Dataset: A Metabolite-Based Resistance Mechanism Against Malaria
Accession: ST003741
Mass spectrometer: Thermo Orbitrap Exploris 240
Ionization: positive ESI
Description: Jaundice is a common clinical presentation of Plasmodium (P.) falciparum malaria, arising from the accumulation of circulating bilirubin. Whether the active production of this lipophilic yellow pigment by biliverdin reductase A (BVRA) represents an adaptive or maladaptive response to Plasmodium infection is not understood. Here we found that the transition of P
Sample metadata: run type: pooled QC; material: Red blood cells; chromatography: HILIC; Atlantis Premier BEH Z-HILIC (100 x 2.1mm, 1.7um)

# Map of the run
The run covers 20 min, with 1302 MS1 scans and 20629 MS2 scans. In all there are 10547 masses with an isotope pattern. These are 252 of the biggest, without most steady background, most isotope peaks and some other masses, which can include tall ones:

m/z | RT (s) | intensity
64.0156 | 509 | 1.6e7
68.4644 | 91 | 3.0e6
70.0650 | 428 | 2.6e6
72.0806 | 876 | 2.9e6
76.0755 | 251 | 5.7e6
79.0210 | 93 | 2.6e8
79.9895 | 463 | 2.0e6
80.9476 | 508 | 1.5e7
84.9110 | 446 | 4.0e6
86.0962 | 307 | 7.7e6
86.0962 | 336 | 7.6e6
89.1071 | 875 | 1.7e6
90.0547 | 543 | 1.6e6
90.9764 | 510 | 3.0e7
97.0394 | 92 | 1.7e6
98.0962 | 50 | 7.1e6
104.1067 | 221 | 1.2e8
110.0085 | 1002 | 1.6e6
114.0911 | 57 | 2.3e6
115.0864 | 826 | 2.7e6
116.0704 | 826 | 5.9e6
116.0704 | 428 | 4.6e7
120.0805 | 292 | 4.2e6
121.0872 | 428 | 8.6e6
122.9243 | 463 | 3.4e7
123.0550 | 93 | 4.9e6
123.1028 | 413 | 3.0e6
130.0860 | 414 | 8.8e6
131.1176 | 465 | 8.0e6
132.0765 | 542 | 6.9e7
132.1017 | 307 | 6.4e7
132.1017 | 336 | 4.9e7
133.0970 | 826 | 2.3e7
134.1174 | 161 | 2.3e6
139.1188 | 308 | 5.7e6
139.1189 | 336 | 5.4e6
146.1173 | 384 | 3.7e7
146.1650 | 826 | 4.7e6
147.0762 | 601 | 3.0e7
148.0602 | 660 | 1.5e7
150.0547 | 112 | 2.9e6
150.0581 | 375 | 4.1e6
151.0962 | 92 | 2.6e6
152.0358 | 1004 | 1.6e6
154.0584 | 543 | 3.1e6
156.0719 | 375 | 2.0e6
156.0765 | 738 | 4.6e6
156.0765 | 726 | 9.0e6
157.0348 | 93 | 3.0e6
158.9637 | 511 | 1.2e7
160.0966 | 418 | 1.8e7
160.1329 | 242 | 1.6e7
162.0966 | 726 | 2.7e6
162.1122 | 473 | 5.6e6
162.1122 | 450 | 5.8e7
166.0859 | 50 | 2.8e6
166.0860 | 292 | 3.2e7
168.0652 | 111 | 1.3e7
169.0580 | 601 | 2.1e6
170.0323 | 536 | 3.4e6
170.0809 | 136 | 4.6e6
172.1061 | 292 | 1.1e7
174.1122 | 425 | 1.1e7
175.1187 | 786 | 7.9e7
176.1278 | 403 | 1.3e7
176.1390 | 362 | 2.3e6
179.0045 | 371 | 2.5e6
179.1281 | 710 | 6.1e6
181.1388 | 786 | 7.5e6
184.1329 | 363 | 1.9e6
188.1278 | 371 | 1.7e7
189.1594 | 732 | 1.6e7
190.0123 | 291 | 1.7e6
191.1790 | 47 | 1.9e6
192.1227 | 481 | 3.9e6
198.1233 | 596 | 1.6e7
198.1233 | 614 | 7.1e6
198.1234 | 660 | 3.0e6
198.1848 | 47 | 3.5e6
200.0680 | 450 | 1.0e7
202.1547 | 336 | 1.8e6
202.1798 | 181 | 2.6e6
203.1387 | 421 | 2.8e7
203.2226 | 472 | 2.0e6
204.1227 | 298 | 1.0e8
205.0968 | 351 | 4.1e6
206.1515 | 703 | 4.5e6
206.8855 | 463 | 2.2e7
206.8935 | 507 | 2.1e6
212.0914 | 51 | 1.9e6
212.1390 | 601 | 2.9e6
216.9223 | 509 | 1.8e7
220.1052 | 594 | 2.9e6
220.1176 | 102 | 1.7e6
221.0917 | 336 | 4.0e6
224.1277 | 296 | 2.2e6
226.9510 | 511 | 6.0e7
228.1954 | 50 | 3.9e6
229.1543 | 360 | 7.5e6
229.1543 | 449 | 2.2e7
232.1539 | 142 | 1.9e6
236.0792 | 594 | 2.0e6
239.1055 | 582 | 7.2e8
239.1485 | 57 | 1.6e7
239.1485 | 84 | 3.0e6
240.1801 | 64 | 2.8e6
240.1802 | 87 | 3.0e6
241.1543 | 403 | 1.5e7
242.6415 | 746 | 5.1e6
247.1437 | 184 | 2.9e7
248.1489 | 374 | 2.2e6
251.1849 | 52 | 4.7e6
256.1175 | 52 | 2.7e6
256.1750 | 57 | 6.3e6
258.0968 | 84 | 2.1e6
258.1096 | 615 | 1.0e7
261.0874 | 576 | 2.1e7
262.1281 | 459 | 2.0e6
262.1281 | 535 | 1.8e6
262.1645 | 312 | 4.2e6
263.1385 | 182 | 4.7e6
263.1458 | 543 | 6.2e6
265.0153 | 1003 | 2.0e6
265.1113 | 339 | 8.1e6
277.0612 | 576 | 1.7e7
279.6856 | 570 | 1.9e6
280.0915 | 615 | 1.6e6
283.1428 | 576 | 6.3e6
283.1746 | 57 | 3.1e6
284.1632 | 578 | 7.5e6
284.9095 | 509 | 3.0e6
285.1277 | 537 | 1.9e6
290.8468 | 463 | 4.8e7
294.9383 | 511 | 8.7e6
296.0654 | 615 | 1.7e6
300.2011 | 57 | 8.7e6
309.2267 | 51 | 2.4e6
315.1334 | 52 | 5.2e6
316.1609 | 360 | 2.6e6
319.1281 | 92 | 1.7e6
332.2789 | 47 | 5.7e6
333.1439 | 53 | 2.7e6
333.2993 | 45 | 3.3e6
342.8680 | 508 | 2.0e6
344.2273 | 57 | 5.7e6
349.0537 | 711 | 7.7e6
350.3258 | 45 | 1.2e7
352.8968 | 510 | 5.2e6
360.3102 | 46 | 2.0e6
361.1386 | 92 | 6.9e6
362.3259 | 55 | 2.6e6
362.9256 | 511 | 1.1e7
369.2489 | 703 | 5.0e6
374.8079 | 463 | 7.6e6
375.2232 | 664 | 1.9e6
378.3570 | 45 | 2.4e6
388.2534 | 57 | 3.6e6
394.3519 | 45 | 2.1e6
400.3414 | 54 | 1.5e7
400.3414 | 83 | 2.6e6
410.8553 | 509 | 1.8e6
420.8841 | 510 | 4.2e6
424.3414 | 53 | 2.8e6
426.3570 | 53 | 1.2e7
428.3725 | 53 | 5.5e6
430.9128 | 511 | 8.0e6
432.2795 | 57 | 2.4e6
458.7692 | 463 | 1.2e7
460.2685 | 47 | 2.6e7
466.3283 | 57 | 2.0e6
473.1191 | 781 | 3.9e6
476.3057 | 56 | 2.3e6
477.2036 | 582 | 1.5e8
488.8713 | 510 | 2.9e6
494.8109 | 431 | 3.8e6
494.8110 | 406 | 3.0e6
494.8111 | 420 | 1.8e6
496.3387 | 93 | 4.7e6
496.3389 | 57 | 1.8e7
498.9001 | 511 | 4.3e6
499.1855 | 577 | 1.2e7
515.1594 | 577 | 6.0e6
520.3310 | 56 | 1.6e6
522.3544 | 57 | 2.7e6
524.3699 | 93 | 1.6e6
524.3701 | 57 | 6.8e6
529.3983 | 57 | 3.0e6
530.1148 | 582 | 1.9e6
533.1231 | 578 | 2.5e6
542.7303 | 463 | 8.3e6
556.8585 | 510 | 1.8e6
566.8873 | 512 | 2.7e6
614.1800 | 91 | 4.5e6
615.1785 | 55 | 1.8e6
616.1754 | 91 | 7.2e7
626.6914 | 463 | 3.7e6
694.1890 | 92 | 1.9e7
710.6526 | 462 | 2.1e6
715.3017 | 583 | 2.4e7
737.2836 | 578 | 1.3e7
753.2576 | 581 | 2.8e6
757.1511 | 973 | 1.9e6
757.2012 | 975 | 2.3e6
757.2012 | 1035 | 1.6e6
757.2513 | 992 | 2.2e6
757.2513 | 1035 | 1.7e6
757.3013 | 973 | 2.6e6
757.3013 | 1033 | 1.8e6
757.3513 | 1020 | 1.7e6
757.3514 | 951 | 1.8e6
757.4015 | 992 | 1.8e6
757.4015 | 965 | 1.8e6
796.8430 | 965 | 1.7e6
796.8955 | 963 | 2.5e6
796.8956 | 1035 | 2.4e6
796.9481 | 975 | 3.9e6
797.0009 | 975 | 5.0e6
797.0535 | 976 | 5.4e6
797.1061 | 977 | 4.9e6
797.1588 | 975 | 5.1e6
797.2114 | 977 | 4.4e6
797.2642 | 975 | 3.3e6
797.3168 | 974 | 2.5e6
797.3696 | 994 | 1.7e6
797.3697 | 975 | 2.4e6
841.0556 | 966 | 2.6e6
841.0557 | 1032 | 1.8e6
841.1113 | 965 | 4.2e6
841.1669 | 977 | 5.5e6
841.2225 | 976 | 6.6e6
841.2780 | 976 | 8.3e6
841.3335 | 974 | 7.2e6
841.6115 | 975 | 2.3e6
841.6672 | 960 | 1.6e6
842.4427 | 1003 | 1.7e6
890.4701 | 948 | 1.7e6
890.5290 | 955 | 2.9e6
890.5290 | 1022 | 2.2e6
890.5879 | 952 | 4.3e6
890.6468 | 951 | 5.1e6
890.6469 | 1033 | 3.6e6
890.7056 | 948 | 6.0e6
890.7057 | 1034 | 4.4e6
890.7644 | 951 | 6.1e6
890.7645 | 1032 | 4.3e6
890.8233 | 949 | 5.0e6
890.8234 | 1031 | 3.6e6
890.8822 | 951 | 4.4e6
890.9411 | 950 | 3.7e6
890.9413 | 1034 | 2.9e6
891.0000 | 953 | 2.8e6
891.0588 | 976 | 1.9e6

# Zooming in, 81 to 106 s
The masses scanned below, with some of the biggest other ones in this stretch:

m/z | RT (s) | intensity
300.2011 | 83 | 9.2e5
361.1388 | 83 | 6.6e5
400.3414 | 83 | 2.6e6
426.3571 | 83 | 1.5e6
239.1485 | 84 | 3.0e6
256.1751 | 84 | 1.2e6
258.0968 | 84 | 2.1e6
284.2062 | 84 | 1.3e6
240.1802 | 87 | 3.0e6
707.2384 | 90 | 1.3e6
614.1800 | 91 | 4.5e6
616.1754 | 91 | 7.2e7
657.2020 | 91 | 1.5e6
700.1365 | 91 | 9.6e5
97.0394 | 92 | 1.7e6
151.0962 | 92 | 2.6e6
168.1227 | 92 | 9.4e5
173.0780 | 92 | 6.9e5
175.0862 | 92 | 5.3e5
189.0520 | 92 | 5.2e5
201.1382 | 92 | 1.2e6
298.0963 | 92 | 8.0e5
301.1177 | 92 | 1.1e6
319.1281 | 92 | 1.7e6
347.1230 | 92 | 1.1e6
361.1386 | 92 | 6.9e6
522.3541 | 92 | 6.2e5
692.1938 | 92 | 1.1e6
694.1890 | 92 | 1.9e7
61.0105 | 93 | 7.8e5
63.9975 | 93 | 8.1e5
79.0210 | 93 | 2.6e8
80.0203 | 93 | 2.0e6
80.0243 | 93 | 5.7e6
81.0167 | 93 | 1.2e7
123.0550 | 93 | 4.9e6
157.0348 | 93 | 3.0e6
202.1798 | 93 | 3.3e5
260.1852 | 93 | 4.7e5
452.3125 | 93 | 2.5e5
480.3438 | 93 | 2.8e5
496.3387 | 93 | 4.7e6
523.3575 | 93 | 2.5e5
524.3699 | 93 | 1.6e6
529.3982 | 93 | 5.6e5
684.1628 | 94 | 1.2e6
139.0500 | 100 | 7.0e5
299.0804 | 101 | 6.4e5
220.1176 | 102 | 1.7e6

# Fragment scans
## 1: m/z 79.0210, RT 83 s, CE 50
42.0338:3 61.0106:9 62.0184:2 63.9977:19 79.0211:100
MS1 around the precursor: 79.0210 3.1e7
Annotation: [M+H]+ of C2H6OS, probably Dimethyl sulfoxide, C[S+](C)[O-]. (p = 0.77).
Candidates for C2H6OS [M+H]+, with the chance of each:
- 77% Dimethyl sulfoxide, C[S+](C)[O-]
- 23% not listed
Annotated peaks:
- 61.0106 = C2H5S+ (loss of H2O)
- 79.0211 = precursor

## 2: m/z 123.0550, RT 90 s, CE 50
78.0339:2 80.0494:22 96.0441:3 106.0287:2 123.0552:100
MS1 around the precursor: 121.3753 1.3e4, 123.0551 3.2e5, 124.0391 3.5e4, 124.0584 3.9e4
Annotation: [M+H]+ of C6H6N2O; probably Nicotinamide, NC(=O)c1cccnc1 or a near isomer. (p = 0.73). Class: Pyridines and derivatives.
Candidates for C6H6N2O [M+H]+, with the chance of each:
- 45% Nicotinamide, NC(=O)c1cccnc1
- 55% not listed
Annotated peaks:
- 78.0339 = C5H4N+ (loss of CH3NO)
- 80.0494 = C5H6N+ (loss of HNCO)
- 96.0441 = C5H6NO+ (loss of HCN)
- 106.0287 = C6H4NO+ (loss of NH3)
- 123.0552 = precursor

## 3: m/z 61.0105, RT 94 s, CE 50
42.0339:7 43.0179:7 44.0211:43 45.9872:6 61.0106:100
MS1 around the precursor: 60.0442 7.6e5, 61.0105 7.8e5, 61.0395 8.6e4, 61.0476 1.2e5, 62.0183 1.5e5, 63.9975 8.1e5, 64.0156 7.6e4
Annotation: Appears at about the same time as scan 1, whose fragments include this mass, so it may be a piece formed before the scan. From this scan alone: Ion formula C2H5S+; adduct and structure open. This ion alone may not settle the call.

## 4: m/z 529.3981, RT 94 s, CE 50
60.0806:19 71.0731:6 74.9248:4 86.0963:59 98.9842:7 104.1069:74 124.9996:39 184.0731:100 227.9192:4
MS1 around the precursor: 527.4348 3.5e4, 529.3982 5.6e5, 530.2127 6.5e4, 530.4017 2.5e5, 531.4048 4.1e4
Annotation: By mass alone: 104.1069 C5H14NO+, 86.0963 C5H12N+, 60.0806 C3H10N+. Often a marker: 104.1069 (choline); isomers are possible. Formula candidates: C25H58N2O7P+, score 0.09. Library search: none.

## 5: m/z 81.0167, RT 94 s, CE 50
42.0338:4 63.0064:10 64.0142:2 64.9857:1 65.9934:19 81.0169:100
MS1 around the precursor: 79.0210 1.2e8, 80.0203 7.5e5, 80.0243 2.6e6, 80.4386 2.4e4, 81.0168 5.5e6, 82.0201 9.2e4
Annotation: Precursor loses H2O to 63.0064. By mass alone: 42.0338 C2H4N+. Formula: undetermined. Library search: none.

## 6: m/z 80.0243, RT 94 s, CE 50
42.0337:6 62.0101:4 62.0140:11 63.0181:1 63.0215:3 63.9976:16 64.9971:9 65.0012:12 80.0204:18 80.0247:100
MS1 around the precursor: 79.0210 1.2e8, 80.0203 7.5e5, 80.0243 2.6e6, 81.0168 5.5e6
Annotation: Ion formula C2H7OS+; adduct and structure open. What was isolated is the M+1 isotope of that ion.

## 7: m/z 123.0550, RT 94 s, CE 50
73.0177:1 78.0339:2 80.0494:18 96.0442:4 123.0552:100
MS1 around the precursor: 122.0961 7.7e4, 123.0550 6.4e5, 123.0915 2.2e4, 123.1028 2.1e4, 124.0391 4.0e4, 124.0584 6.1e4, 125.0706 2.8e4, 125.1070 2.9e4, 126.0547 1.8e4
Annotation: [M+H]+ of C6H6N2O; probably Nicotinamide, NC(=O)c1cccnc1 or a near isomer. (p = 0.72). Class: Pyridines and derivatives.
Candidates for C6H6N2O [M+H]+, with the chance of each:
- 45% Nicotinamide, NC(=O)c1cccnc1
- 55% not listed
Annotated peaks:
- 78.0339 = C5H4N+ (loss of CH3NO)
- 80.0494 = C5H6N+ (loss of HNCO)
- 96.0442 = C5H6NO+ (loss of HCN)
- 123.0552 = precursor

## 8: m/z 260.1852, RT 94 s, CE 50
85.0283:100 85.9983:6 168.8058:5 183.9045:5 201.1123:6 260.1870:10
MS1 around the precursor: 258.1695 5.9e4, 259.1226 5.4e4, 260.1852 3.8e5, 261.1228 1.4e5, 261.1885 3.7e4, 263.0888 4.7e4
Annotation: Ion formula C13H26NO4+; adduct and structure open. (p = 0.92).
Annotated peaks:
- 85.0283 = C4H5O2+
- 201.1123 = C10H17O4+ (loss of C3H9N)
- 260.1870 = precursor

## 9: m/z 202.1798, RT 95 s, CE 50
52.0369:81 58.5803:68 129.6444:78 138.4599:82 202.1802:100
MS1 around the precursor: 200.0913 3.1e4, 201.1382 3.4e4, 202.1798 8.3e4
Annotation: Ion formula C11H24NO2+; adduct and structure open. This scan alone may not settle the call. Some main peaks are unassigned, so the spectrum may be mixed.

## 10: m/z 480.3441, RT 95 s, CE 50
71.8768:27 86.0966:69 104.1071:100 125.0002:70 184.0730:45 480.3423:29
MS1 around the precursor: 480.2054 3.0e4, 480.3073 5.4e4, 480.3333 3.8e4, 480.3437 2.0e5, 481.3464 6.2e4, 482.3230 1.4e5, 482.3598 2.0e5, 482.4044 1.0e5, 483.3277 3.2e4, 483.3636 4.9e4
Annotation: Ion C24H51NO6P+, likely [M+H]+ of C24H50NO6P; structure open. (p = 0.80). Class: Glycerophospholipids.
Annotated peaks:
- 86.0966 = C5H12N+
- 104.1071 = C5H14NO+
- 125.0002 = C2H6O4P+
- 184.0730 = C5H15NO4P+
- 480.3423 = precursor

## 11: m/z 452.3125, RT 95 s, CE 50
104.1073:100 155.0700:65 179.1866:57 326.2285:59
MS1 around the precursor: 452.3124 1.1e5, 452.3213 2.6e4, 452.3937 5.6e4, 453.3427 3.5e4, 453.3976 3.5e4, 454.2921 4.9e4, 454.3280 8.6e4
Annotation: A weak lead: LPC O-14:1, C22H46NO6P, [M+H]+. (p = 0.51).
Annotated peaks:
- 104.1073 = C5H14NO+
- 155.0700 = C8H11O3+

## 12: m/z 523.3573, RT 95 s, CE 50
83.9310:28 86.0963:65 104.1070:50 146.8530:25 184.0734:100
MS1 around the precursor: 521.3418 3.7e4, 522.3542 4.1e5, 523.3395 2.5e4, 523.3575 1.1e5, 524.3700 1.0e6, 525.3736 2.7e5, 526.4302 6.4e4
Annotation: Ion formula C26H53NO7P+; adduct and structure open. (p = 0.97) Class: Glycerophospholipids. What was isolated is the M+1 isotope of that ion.

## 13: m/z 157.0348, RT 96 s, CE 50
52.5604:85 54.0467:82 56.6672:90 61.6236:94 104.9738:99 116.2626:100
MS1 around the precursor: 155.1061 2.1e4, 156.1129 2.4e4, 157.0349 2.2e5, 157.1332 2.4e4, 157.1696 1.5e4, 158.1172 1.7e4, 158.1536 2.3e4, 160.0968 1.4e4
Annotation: Tentative composition C4H13O2S2+. This scan alone may not settle the call. Some main peaks are unassigned, so the spectrum may be mixed.

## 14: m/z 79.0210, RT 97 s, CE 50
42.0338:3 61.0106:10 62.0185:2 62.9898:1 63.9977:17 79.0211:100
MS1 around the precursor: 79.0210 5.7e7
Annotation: [M+H]+ of C2H6OS, probably Dimethyl sulfoxide, C[S+](C)[O-]. (p = 0.89).
Candidates for C2H6OS [M+H]+, with the chance of each:
- 89% Dimethyl sulfoxide, C[S+](C)[O-]
- 11% not listed
Annotated peaks:
- 61.0106 = C2H5S+ (loss of H2O)
- 62.9898 = CH3OS+ (loss of CH4)
- 79.0211 = precursor

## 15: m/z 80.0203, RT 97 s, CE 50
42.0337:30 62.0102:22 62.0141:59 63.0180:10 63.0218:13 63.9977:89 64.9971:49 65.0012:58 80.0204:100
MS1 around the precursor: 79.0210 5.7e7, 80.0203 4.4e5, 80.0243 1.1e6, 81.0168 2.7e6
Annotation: Formula: undetermined. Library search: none. The spectrum may be mixed.

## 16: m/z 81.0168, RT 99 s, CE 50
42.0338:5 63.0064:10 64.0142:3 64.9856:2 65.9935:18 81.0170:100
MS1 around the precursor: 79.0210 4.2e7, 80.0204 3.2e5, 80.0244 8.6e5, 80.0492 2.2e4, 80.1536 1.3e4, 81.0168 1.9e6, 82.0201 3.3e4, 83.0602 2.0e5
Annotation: Precursor loses H2O to 63.0064. By mass alone: 42.0338 C2H4N+. Formula: undetermined. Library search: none.

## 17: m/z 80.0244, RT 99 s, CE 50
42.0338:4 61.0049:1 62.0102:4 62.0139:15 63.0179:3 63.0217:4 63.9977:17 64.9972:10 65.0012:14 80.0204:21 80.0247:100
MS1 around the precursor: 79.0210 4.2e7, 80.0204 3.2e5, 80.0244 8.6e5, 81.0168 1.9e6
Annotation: Ion formula C2H7OS+; adduct and structure open. What was isolated is the M+1 isotope of that ion.

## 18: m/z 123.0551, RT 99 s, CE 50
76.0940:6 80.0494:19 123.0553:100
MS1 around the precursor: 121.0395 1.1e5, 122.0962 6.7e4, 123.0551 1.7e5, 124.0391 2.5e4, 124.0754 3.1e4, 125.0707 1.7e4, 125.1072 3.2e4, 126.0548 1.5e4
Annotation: Tentatively Nicotinamide, NC(=O)c1cccnc1 (C6H6N2O, [M+H]+). This scan alone may not settle the call. (p = 0.56).
Candidates for C6H6N2O [M+H]+, with the chance of each:
- 56% Nicotinamide, NC(=O)c1cccnc1
- 11% Isonicotinamide, NC(=O)c1ccncc1
- 33% not listed
Annotated peaks:
- 80.0494 = C5H6N+ (loss of HNCO)
- 123.0553 = precursor

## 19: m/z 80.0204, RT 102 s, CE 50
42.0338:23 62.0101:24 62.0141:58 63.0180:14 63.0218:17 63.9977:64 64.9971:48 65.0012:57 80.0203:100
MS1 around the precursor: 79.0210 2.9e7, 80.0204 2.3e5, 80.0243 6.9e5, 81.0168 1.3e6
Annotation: Precursor loses H2O to 62.0101. Formula: undetermined. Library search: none. The spectrum may be mixed.

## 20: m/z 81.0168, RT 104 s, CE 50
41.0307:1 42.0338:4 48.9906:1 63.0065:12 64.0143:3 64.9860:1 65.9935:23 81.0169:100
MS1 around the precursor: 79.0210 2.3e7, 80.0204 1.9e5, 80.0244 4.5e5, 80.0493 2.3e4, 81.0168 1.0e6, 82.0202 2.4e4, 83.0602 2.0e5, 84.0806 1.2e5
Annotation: Precursor loses H2O to 63.0065. By mass alone: 42.0338 C2H4N+. Formula: undetermined. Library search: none.

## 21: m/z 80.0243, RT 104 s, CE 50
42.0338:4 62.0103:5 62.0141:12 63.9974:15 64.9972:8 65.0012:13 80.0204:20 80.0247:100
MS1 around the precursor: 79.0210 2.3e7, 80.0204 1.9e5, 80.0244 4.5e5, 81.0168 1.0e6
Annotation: Ion formula C2H7OS+; adduct and structure open. What was isolated is the M+1 isotope of that ion.

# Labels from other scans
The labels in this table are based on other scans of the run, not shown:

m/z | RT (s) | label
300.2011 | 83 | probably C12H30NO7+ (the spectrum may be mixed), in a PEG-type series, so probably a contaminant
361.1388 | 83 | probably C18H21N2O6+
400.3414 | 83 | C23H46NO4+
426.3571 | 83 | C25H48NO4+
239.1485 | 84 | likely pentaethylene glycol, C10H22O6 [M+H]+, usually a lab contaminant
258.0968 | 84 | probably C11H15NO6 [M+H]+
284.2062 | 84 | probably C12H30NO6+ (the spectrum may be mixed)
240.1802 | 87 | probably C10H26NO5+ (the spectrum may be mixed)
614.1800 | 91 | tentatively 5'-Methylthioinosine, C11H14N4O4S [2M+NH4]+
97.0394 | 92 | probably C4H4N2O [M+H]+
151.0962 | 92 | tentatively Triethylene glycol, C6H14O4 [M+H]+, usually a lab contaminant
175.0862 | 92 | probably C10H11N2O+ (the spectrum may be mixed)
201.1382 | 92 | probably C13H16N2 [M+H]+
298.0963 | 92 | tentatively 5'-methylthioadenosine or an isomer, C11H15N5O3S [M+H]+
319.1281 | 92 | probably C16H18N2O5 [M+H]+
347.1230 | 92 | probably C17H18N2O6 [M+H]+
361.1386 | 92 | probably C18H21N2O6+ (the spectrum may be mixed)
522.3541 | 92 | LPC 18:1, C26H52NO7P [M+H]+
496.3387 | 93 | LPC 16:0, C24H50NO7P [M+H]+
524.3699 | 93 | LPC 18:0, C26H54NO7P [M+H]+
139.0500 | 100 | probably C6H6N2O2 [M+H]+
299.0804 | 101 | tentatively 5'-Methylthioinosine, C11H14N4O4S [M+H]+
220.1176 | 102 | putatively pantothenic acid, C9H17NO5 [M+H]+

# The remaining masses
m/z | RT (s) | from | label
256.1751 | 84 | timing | probably [M+NH4]+ of the molecule that gives 239.1485 (likely pentaethylene glycol), usually a lab contaminant
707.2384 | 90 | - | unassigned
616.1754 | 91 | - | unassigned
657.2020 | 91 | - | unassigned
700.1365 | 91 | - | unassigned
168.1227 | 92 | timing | probably [M+NH4]+ of the molecule that gives 151.0962 (tentatively Triethylene glycol), usually a lab contaminant
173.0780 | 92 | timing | probably [M+Na]+ of the molecule that gives 151.0962 (tentatively Triethylene glycol), usually a lab contaminant
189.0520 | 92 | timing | probably [M+K]+ of the molecule that gives 151.0962 (tentatively Triethylene glycol), usually a lab contaminant
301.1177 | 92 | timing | probably [M+H-H2O]+ of the molecule that gives 319.1281 (C16H18N2O5)
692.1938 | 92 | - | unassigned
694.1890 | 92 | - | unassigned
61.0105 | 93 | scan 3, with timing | C2H5S+, probably an in-source fragment of the molecule that gives 79.0210 (likely Dimethyl sulfoxide), usually a lab contaminant
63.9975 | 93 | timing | probably an in-source fragment of the molecule that gives 79.0210 (likely Dimethyl sulfoxide), usually a lab contaminant
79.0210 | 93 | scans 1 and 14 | likely Dimethyl sulfoxide, C2H6OS [M+H]+, usually a lab contaminant
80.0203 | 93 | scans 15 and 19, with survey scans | probably an isotope peak of 79.0210
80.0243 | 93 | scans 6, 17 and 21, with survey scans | probably an isotope peak of 79.0210
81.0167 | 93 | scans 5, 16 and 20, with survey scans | probably an isotope peak of 79.0210
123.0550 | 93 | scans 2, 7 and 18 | likely Nicotinamide or an isomer, C6H6N2O [M+H]+
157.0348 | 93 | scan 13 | tentatively C4H13O2S2+ (the spectrum may be mixed)
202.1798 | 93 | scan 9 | probably C11H24NO2+ (the spectrum may be mixed)
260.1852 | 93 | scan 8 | C13H26NO4+
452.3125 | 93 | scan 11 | tentatively LPC O-14:1, C22H46NO6P [M+H]+
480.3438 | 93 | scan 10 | probably C24H50NO6P [M+H]+
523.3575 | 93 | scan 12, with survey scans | probably an isotope peak of 522.3541
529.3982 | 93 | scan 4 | unassigned
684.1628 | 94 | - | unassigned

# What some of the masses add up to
- At 84 s, 2 masses probably come from one molecule, likely pentaethylene glycol (C10H22O6), usually a lab contaminant: 239.1485 [M+H]+ and 256.1751 [M+NH4]+.
- At 92 s, 4 masses probably come from one molecule, tentatively Triethylene glycol (C6H14O4), usually a lab contaminant: 151.0962 [M+H]+, 173.0780 [M+Na]+, 168.1227 [M+NH4]+ and 189.0520 [M+K]+.
- At 92 s, 2 masses probably come from one molecule, C16H18N2O5: 319.1281 [M+H]+ and 301.1177 [M+H-H2O]+.
- At 93 s, 3 masses probably come from one molecule, likely Dimethyl sulfoxide (C2H6OS), usually a lab contaminant: 79.0210 [M+H]+, 61.0105 fragment and 63.9975 fragment.